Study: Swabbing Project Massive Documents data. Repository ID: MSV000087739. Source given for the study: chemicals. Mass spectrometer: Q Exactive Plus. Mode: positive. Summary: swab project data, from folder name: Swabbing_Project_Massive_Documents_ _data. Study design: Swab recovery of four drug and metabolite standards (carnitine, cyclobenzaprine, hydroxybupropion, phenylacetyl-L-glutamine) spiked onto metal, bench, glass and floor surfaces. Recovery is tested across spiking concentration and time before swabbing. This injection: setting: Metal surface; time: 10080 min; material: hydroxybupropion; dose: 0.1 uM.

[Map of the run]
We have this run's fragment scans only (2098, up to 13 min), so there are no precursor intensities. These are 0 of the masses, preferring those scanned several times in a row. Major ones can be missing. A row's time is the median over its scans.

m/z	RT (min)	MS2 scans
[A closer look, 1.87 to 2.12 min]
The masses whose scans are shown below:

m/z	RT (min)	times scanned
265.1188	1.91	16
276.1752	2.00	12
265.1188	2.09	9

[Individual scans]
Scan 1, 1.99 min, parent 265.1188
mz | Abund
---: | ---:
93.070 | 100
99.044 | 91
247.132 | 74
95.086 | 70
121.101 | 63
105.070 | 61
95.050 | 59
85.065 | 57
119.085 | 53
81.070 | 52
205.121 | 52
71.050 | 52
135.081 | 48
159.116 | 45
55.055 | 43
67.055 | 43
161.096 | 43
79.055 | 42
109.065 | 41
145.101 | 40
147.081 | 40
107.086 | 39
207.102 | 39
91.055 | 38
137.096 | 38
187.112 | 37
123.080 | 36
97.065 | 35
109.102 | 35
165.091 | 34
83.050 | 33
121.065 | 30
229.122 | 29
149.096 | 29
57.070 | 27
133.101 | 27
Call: Likely Phenylacetylglutamine, NC(=O)CCC(NC(=O)Cc1ccccc1)C(=O)O (C13H16N2O4, [M+H]+). Likely class: Carboxylic acids and derivatives. A better scan would help confirm this.
Assigned peaks: 207.102 C12H15O3+; 165.091 C10H13O2+; 161.096 C11H13O+; 159.116 C12H15+; 149.096 C10H13O+; 147.081 C10H11O+; 145.101 C11H13+; 137.096 C9H13O+; 135.081 C9H11O+; 133.101 C10H13+; 123.080 C8H11O+; 121.065 C8H9O+ (*C(=O)Cc1ccccc1); 119.085 C9H11+; 109.102 C8H13+; 109.065 C7H9O+; 107.086 C8H11+; 105.070 C8H9+; 99.044 C5H7O2+; 97.065 C6H9O+; 95.086 C7H11+; 95.050 C6H7O+; 93.070 C7H9+ (*Cc1ccccc1); 91.055 C7H7+ benzyl/tropylium; 85.065 C5H9O+; 83.050 C5H7O+; 81.070 C6H9+; 79.055 C6H7+ (*c1ccccc1); 71.050 C4H7O+; 67.055 C5H7+; 57.070 C4H9+; 55.055 C4H7+
Ranked candidates for C13H16N2O4 [M+H]+: 73% Phenylacetylglutamine, NC(=O)CCC(NC(=O)Cc1ccccc1)C(=O)O; 27% not listed

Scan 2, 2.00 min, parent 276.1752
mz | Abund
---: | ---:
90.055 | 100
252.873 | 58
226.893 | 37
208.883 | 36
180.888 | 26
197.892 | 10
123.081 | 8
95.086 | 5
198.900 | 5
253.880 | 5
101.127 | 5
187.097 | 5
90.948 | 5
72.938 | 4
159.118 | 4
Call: Ion formula probably C20H22N+. This spectrum alone may not be enough to confirm it. Some main peaks are unassigned, so the spectrum may be mixed.

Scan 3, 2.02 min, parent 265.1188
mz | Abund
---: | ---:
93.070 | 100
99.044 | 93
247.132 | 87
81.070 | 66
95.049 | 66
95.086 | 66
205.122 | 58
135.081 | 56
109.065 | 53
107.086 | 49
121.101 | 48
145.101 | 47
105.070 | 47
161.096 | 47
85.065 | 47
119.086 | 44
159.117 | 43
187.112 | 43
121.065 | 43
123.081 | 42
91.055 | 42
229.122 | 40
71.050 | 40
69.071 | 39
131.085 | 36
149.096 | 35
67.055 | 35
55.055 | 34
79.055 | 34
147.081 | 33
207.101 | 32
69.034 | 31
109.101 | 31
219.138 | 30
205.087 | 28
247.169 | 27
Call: Likely Phenylacetylglutamine, NC(=O)CCC(NC(=O)Cc1ccccc1)C(=O)O (C13H16N2O4, [M+H]+). Likely class: Carboxylic acids and derivatives. A better scan would help confirm this.
Assigned peaks: 207.101 C12H15O3+; 205.087 C12H13O3+; 161.096 C11H13O+; 159.117 C12H15+; 149.096 C10H13O+; 147.081 C10H11O+; 145.101 C11H13+; 135.081 C9H11O+; 131.085 C10H11+; 123.081 C8H11O+; 121.065 C8H9O+ (*C(=O)Cc1ccccc1); 119.086 C9H11+; 109.101 C8H13+; 109.065 C7H9O+; 107.086 C8H11+; 105.070 C8H9+; 99.044 C5H7O2+; 95.086 C7H11+; 95.049 C6H7O+; 93.070 C7H9+ (*Cc1ccccc1); 91.055 C7H7+ benzyl/tropylium; 85.065 C5H9O+; 81.070 C6H9+; 79.055 C6H7+ (*c1ccccc1); 71.050 C4H7O+; 69.071 C5H9+; 69.034 C4H5O+; 67.055 C5H7+; 55.055 C4H7+
Ranked candidates for C13H16N2O4 [M+H]+: 73% Phenylacetylglutamine, NC(=O)CCC(NC(=O)Cc1ccccc1)C(=O)O; 27% not listed

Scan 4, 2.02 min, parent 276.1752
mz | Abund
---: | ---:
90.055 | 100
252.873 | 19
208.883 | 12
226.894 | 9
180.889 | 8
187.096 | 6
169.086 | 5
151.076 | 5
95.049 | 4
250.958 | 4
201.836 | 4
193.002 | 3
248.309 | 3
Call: Ion formula probably C20H22N+. This spectrum alone may not be enough to confirm it. Some main peaks are unassigned, so the spectrum may be mixed.

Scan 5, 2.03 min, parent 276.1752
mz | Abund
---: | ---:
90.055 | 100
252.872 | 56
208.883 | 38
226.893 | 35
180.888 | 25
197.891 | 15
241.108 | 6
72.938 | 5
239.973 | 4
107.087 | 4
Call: Ion formula probably C20H22N+. This spectrum alone may not be enough to confirm it. Some main peaks are unassigned, so the spectrum may be mixed.

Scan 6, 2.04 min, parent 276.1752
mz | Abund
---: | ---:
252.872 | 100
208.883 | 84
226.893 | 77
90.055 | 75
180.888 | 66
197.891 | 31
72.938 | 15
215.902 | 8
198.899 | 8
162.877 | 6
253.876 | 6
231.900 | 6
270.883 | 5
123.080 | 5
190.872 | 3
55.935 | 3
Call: Ion formula probably C20H22N+. This spectrum alone may not be enough to confirm it. Some main peaks are unassigned, so the spectrum may be mixed.

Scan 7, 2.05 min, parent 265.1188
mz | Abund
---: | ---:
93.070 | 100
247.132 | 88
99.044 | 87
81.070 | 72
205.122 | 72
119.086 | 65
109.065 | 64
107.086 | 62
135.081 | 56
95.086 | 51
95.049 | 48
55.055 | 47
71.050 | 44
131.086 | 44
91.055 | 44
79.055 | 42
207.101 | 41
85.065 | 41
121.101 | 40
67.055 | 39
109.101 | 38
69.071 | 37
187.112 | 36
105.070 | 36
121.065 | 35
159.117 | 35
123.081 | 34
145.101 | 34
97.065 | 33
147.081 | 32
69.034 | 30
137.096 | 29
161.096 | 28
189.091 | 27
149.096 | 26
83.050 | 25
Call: Likely Phenylacetylglutamine, NC(=O)CCC(NC(=O)Cc1ccccc1)C(=O)O (C13H16N2O4, [M+H]+). Likely class: Carboxylic acids and derivatives. A better scan would help confirm this.
Assigned peaks: 207.101 C12H15O3+; 189.091 C12H13O2+; 161.096 C11H13O+; 159.117 C12H15+; 149.096 C10H13O+; 147.081 C10H11O+; 145.101 C11H13+; 137.096 C9H13O+; 135.081 C9H11O+; 131.086 C10H11+; 123.081 C8H11O+; 121.065 C8H9O+ (*C(=O)Cc1ccccc1); 119.086 C9H11+; 109.101 C8H13+; 109.065 C7H9O+; 107.086 C8H11+; 105.070 C8H9+; 99.044 C5H7O2+; 97.065 C6H9O+; 95.086 C7H11+; 95.049 C6H7O+; 93.070 C7H9+ (*Cc1ccccc1); 91.055 C7H7+ benzyl/tropylium; 85.065 C5H9O+; 83.050 C5H7O+; 81.070 C6H9+; 79.055 C6H7+ (*c1ccccc1); 71.050 C4H7O+; 69.071 C5H9+; 69.034 C4H5O+; 67.055 C5H7+; 55.055 C4H7+
Ranked candidates for C13H16N2O4 [M+H]+: 74% Phenylacetylglutamine, NC(=O)CCC(NC(=O)Cc1ccccc1)C(=O)O; 26% not listed

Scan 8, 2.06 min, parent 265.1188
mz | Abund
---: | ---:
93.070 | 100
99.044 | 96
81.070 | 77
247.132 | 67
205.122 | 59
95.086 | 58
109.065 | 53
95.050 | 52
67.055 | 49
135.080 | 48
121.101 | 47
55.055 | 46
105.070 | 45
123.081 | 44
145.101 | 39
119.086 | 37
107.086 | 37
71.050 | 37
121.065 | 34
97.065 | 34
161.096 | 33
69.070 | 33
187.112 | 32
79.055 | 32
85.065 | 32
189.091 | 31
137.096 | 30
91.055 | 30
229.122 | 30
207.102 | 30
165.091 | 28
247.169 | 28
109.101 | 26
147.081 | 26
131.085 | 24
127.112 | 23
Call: Likely Phenylacetylglutamine, NC(=O)CCC(NC(=O)Cc1ccccc1)C(=O)O (C13H16N2O4, [M+H]+). Likely class: Carboxylic acids and derivatives. A better scan would help confirm this.
Assigned peaks: 207.102 C12H15O3+; 189.091 C12H13O2+; 165.091 C10H13O2+; 161.096 C11H13O+; 147.081 C10H11O+; 145.101 C11H13+; 137.096 C9H13O+; 135.080 C9H11O+; 131.085 C10H11+; 123.081 C8H11O+; 121.065 C8H9O+ (*C(=O)Cc1ccccc1); 119.086 C9H11+; 109.101 C8H13+; 109.065 C7H9O+; 107.086 C8H11+; 105.070 C8H9+; 99.044 C5H7O2+; 97.065 C6H9O+; 95.086 C7H11+; 95.050 C6H7O+; 93.070 C7H9+ (*Cc1ccccc1); 91.055 C7H7+ benzyl/tropylium; 85.065 C5H9O+; 81.070 C6H9+; 79.055 C6H7+ (*c1ccccc1); 71.050 C4H7O+; 69.070 C5H9+; 67.055 C5H7+; 55.055 C4H7+
Ranked candidates for C13H16N2O4 [M+H]+: 74% Phenylacetylglutamine, NC(=O)CCC(NC(=O)Cc1ccccc1)C(=O)O; 26% not listed

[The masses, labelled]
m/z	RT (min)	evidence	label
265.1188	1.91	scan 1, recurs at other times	likely Phenylacetylglutamine, C13H16N2O4 [M+H]+ (perhaps background, or a peak's tail)
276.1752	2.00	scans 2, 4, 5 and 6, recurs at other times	tentatively C20H22N+ (the spectrum may be mixed) (perhaps background, or a peak's tail)
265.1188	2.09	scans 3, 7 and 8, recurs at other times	likely Phenylacetylglutamine, C13H16N2O4 [M+H]+ (perhaps background, or a peak's tail)